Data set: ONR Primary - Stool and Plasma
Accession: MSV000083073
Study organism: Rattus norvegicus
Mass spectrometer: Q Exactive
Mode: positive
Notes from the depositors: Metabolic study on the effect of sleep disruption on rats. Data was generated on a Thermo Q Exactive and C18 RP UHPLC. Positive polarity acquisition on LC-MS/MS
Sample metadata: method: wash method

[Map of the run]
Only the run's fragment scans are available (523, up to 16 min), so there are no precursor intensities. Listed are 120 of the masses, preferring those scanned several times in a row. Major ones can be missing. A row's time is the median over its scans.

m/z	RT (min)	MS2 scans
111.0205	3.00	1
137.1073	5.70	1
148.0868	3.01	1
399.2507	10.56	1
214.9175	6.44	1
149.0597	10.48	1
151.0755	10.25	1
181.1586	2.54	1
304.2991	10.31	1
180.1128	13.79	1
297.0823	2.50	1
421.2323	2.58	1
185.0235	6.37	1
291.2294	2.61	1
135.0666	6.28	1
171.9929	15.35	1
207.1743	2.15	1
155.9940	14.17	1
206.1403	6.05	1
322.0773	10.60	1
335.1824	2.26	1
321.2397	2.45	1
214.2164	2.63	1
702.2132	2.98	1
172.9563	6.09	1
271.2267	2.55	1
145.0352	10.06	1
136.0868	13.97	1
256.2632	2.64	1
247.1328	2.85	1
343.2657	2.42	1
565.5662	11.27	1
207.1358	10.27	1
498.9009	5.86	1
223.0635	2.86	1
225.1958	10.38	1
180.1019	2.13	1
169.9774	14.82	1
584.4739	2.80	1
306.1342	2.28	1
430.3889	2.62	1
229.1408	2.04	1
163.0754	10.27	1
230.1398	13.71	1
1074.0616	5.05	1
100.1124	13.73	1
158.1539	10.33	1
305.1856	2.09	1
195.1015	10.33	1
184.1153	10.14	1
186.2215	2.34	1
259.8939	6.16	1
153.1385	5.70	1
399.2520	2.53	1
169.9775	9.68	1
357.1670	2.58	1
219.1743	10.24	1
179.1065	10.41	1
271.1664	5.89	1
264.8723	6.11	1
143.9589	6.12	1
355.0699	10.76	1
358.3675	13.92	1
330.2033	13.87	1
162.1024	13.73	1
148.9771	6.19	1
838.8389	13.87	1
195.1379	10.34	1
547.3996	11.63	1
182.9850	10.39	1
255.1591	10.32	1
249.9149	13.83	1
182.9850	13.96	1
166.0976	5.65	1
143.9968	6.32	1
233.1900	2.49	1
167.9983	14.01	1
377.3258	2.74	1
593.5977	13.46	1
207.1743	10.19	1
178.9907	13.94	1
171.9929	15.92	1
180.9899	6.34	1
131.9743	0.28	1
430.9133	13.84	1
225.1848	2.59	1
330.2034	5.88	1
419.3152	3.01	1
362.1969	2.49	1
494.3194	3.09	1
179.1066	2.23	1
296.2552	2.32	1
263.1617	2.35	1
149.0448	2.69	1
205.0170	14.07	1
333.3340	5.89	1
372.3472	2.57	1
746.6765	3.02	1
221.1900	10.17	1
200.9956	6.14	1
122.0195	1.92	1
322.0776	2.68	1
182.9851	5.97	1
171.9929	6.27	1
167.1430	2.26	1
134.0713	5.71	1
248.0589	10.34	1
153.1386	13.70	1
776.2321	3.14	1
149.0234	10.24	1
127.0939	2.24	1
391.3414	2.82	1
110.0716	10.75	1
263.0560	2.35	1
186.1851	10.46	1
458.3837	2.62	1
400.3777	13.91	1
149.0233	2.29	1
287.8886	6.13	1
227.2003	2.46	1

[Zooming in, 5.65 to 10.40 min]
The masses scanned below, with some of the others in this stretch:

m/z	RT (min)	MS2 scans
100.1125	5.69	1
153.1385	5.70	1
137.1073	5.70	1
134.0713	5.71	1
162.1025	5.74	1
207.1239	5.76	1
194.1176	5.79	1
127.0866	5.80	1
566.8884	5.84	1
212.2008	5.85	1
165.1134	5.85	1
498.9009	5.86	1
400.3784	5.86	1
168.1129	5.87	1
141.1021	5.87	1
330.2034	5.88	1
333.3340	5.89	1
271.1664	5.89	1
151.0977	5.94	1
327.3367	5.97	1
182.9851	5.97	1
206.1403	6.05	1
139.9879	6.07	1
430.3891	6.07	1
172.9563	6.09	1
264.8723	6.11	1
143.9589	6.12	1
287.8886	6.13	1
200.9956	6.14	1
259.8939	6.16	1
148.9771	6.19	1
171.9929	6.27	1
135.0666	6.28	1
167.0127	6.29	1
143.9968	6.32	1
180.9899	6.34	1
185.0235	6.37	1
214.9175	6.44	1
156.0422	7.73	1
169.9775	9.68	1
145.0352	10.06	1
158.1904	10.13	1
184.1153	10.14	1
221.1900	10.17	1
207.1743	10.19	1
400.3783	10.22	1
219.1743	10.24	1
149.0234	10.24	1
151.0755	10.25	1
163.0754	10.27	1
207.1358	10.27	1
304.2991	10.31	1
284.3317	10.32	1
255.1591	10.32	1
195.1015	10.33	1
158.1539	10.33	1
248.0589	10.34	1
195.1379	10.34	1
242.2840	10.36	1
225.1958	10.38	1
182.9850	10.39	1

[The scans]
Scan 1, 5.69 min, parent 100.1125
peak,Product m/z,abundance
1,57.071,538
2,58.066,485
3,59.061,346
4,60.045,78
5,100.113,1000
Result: Ion C6H14N+, likely [M+H]+ of C6H13N; structure open.
Peaks:
  57.071: C4H9+
  58.066: C3H8N+
  100.113: precursor

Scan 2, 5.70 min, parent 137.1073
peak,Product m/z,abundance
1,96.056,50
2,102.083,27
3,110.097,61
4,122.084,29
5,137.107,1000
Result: Ion C8H13N2+, likely [M+H]+ of C8H12N2; structure open.
Chance of each structure for C8H12N2 [M+H]+:
  Tetramethylsuccinonitrile, CC(C)(C#N)C(C)(C)C#N 0.11
  none of these 0.89
Peaks:
  110.097: C7H12N+
  122.084: C7H10N2+•
  137.107: precursor

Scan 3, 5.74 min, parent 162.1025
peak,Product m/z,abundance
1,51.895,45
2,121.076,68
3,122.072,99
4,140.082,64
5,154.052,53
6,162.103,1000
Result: The ion is C9H12N3+.
Peaks:
  121.076: C7H9N2+
  122.072: C6H8N3+
  162.103: precursor

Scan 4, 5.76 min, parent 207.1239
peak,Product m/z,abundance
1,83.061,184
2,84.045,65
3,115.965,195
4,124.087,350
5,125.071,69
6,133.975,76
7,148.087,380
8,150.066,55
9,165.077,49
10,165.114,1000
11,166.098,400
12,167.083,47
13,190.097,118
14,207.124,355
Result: The ion is C10H15N4O+.
Peaks:
  83.061: C4H7N2+
  84.045: C4H6NO+
  124.087: C6H10N3+
  125.071: C6H9N2O+
  148.087: C8H10N3+
  150.066: C7H8N3O+
  165.077: C7H9N4O+
  165.114: C8H13N4+
  166.098: C8H12N3O+
  190.097: C10H12N3O+
  207.124: precursor

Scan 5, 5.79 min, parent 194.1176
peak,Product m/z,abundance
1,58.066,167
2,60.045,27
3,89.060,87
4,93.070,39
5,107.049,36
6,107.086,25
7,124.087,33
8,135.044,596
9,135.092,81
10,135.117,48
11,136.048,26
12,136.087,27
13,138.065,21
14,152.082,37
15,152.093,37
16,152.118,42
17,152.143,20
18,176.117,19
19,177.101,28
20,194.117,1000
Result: The ion is C11H16NO2+.
Chance of each structure for C11H16NO2 [M]+:
  (4-carboxyphenyl)methyl-trimethylazanium, C[N+](C)(C)Cc1ccc(C(=O)O)cc1 0.27
  none of these 0.73
Peaks:
  58.066: C3H8N+
  60.045: C2H6NO+
  93.070: C7H9+
  107.049: C7H7O+
  107.086: C8H11+
  135.044: C8H7O2+
  135.117: C10H15+
  194.117: precursor

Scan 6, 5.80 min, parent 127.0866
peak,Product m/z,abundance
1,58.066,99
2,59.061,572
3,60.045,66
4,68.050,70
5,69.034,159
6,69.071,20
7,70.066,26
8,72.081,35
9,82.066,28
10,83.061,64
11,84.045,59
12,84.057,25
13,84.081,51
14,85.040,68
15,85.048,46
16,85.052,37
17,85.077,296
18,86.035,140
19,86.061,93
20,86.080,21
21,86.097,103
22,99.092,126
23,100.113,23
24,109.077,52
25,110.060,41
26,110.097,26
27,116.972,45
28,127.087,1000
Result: The ion is C6H11N2O+.
Peaks:
  58.066: C3H8N+
  59.061: C2H7N2+
  60.045: C2H6NO+
  68.050: C4H6N+
  69.034: C4H5O+
  70.066: C4H8N+
  72.081: C4H10N+
  82.066: C5H8N+
  83.061: C4H7N2+
  84.045: C4H6NO+
  84.081: C5H10N+
  85.040: C3H5N2O+
  85.077: C4H9N2+
  86.061: C4H8NO+
  99.092: C5H11N2+
  109.077: C6H9N2+
  110.060: C6H8NO+
  127.087: precursor

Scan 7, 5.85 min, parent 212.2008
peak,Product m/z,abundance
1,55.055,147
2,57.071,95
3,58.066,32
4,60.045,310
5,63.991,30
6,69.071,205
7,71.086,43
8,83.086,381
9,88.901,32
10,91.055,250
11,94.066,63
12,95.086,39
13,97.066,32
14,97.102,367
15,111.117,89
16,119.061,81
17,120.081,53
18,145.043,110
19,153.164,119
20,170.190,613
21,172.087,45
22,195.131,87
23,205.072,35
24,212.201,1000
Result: The ion is C13H26NO+.
Peaks:
  55.055: C4H7+
  57.071: C4H9+
  58.066: C3H8N+
  60.045: C2H6NO+
  69.071: C5H9+
  71.086: C5H11+
  83.086: C6H11+
  91.055: C7H7+
  94.066: C6H8N+
  95.086: C7H11+
  97.066: C6H9O+
  97.102: C7H13+
  111.117: C8H15+
  153.164: C11H21+
  170.190: C11H24N+
  212.201: precursor

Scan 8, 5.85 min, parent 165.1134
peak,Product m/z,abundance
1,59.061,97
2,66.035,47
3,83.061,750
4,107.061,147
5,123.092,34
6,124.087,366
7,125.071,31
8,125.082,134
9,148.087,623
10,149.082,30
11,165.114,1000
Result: The ion is C8H13N4+.
Peaks:
  59.061: C2H7N2+
  66.035: C4H4N+
  83.061: C4H7N2+
  107.061: C6H7N2+
  123.092: C7H11N2+
  124.087: C6H10N3+
  125.082: C5H9N4+
  148.087: C8H10N3+
  165.114: precursor

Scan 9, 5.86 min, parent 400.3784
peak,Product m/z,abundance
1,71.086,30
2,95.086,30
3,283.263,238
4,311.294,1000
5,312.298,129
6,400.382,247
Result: Best ion formula, uncertain: C24H50NO3+.
Chance of each structure for C24H50NO3 [M]+:
  2-hydroxyethyl-dimethyl-(2-octadecanoyloxyethyl)azanium, CCCCCCCCCCCCCCCCCC(=O)OCC[N+](C)(C)CCO 0.27
  none of these 0.73
Peaks:
  283.263: C18H35O2+
  311.294: C20H39O2+
  400.382: precursor

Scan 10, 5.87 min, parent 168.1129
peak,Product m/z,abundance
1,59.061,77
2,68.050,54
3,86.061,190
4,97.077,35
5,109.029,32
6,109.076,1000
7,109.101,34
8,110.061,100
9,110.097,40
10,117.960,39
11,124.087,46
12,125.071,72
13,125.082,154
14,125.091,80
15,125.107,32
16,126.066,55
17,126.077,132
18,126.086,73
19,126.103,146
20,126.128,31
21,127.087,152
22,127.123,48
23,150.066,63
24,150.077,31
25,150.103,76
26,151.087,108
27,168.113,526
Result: Ion C8H14N3O+, likely [M+H]+ of C8H13N3O; structure open.
Peaks:
  59.061: C2H7N2+
  68.050: C4H6N+
  86.061: C4H8NO+
  109.076: C6H9N2+
  110.061: C6H8NO+
  110.097: C7H12N+
  124.087: C6H10N3+
  125.071: C6H9N2O+
  126.066: C5H8N3O+
  126.103: C6H12N3+
  127.087: C6H11N2O+
  150.103: C8H12N3+
  151.087: C8H11N2O+
  168.113: precursor

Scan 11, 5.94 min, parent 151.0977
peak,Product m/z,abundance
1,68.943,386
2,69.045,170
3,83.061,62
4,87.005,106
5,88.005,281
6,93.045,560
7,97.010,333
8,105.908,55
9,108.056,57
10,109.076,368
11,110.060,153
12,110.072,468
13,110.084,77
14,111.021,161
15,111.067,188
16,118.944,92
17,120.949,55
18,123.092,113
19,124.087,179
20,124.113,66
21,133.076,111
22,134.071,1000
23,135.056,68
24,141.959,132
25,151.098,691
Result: The ion is C7H11N4+.
Peaks:
  69.045: C3H5N2+
  83.061: C4H7N2+
  93.045: C5H5N2+
  108.056: C5H6N3+
  109.076: C6H9N2+
  110.072: C5H8N3+
  111.067: C4H7N4+
  124.087: C6H10N3+
  134.071: C7H8N3+
  151.098: precursor

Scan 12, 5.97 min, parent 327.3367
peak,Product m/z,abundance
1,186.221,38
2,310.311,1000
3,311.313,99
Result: Tentatively N-(2-aminoethyl)octadecanamide, CCCCCCCCCCCCCCCCCC(=O)NCCN or a related isomer (C20H42N2O, [M+H]+).
Chance of each structure for C20H42N2O [M+H]+:
  N-(2-aminoethyl)octadecanamide, CCCCCCCCCCCCCCCCCC(=O)NCCN 0.39
  none of these 0.61
Peaks:
  310.311: C20H40NO+

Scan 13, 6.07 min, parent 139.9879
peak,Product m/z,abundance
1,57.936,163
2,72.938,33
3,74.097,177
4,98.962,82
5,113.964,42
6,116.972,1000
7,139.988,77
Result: Reads as inorganic or metal-containing ion.

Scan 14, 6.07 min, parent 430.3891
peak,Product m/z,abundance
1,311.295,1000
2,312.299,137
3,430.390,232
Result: Ion C25H52NO4+, likely [M]+ of C25H52NO4; structure open.
Chance of each structure:
  bis(2-hydroxyethyl)-methyl-(2-octadecanoyloxyethyl)azanium, CCCCCCCCCCCCCCCCCC(=O)OCC[N+](C)(CCO)CCO as [M]+ 0.55
  2-(2-prop-2-enoxyethoxy)ethyl octadecanoate, C=CCOCCOCCOC(=O)CCCCCCCCCCCCCCCCC as [M+NH4]+ 0.04
  2-[2-[2-(methylamino)ethoxy]ethoxy]ethyl octadecanoate, CCCCCCCCCCCCCCCCCC(=O)OCCOCCOCCNC as [M+H]+ 0.03
  none of these 0.38
Peaks:
  311.295: C20H39O2+
  430.390: precursor

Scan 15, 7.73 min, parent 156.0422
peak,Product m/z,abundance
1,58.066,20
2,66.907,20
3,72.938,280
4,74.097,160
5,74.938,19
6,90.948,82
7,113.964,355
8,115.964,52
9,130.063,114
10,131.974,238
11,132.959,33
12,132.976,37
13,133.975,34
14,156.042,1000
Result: Small ions: 58.066 C3H8N+. Formula: undetermined. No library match.

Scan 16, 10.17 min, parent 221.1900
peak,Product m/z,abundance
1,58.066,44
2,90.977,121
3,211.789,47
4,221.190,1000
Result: Best ion formula, uncertain: C15H25O+. A better scan would help confirm this.

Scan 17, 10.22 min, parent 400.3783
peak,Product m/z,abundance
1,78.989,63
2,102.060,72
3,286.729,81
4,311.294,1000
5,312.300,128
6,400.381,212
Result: The ion is C24H50NO3+.

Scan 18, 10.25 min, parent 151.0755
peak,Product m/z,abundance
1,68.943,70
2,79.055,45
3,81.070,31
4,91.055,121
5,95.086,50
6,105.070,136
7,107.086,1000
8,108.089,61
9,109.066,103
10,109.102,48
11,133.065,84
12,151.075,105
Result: Ion C9H11O2+, likely [M+H]+ of C9H10O2; structure open. Class: Benzene and substituted derivatives.
Chance of each structure for C9H10O2 [M+H]+:
  3,4-Dimethylbenzoic acid, Cc1ccc(C(=O)O)cc1C 0.12
  Hydrocinnamic acid, O=C(O)CCc1ccccc1 0.09
  3,5-dimethylbenzoic acid, Cc1cc(C)cc(C(=O)O)c1 0.08
  2,3-dimethylbenzoic acid, Cc1cccc(C(=O)O)c1C 0.07
  2,4-dimethylbenzoic acid, Cc1ccc(C(=O)O)c(C)c1 0.05
  none of these 0.59
Peaks:
  79.055: C6H7+
  91.055: C7H7+
  95.086: C7H11+
  105.070: C8H9+
  107.086: C8H11+
  109.066: C7H9O+
  133.065: C9H9O+
  151.075: precursor

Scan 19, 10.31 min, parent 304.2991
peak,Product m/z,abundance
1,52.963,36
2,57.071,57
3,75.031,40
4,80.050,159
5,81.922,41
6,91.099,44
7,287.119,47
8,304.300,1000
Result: Tentatively Cetylpyridinium, CCCCCCCCCCCCCCCC[n+]1ccccc1 or a related isomer (C21H38N, [M]+). Class: Pyridines and derivatives.
Peaks:
  57.071: C4H9+
  80.050: C5H6N+
  304.300: precursor

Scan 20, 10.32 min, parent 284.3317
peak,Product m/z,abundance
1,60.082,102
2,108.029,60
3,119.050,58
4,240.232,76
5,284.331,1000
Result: Best ion formula, uncertain: C19H42N+.

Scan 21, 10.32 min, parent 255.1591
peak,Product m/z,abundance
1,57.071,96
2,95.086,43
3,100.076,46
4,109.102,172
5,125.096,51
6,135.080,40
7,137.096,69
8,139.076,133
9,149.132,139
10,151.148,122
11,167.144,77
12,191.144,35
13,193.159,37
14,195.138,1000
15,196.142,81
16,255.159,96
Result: Ion C14H23O4+, likely [M+H]+ of C14H22O4; structure open.
Peaks:
  57.071: C4H9+
  95.086: C7H11+
  109.102: C8H13+
  125.096: C8H13O+
  137.096: C9H13O+
  139.076: C8H11O2+
  149.132: C11H17+
  151.148: C11H19+
  167.144: C11H19O+
  195.138: C12H19O2+
  255.159: precursor

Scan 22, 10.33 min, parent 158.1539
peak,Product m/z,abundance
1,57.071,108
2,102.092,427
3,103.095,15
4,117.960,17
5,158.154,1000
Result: Ion C9H20NO+, likely [M+H]+ of C9H19NO; structure open.
Peaks:
  57.071: C4H9+
  102.092: C5H12NO+
  158.154: precursor

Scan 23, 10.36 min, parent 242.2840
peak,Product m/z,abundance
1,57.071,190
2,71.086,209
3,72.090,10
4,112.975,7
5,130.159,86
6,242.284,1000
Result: The ion is C16H36N+. Class: Organonitrogen compounds.
Peaks:
  57.071: C4H9+
  71.086: C5H11+
  130.159: C8H20N+
  242.284: precursor

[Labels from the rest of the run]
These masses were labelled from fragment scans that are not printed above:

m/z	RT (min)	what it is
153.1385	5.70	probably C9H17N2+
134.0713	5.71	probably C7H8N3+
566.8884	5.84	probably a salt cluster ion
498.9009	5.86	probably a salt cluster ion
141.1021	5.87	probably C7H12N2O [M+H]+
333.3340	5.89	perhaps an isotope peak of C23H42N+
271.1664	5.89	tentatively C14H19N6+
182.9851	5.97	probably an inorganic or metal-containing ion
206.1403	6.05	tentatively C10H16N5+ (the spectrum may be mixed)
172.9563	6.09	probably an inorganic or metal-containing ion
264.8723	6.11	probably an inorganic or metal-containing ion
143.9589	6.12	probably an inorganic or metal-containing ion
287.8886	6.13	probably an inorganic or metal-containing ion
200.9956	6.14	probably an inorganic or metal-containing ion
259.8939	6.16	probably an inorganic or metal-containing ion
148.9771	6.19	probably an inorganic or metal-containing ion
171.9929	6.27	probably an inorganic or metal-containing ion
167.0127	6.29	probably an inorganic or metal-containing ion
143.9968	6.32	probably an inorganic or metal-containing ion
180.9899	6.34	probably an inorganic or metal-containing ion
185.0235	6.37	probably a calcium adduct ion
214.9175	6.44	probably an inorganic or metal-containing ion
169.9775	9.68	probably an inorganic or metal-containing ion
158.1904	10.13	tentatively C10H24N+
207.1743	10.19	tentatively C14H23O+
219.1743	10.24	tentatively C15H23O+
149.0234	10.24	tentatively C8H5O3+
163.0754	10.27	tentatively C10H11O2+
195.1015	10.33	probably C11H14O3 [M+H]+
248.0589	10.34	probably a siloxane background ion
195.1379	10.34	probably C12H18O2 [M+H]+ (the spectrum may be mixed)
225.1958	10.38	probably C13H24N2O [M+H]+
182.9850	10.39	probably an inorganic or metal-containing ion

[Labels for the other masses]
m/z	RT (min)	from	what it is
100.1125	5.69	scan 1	probably C6H13N [M+H]+
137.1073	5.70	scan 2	probably C8H12N2 [M+H]+
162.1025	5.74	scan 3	C9H12N3+
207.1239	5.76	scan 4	C10H15N4O+
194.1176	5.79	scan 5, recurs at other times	C11H16NO2+ (perhaps background, or a peak's tail)
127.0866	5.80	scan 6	C6H11N2O+
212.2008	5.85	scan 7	C13H26NO+
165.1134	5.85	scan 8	C8H13N4+
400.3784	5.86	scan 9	tentatively C24H50NO3+
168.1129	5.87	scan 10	probably C8H13N3O [M+H]+
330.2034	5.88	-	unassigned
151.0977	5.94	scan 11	C7H11N4+
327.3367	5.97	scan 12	tentatively N-(2-aminoethyl)octadecanamide or an isomer, C20H42N2O [M+H]+, usually a lab contaminant
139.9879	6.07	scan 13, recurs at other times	probably an inorganic or metal-containing ion (perhaps background, or a peak's tail)
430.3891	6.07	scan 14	probably C25H52NO4 [M]+
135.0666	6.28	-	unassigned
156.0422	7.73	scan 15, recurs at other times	unassigned (perhaps background, or a peak's tail)
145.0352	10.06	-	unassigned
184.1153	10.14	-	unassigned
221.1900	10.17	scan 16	tentatively C15H25O+
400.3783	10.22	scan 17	probably C24H50NO3+
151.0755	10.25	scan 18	probably C9H10O2 [M+H]+
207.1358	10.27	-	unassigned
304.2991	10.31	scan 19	tentatively Cetylpyridinium or an isomer, C21H38N [M]+, usually a lab contaminant
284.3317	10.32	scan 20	tentatively C19H42N+
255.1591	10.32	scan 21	probably C14H22O4 [M+H]+
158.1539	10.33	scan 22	probably C9H19NO [M+H]+
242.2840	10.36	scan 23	C16H36N+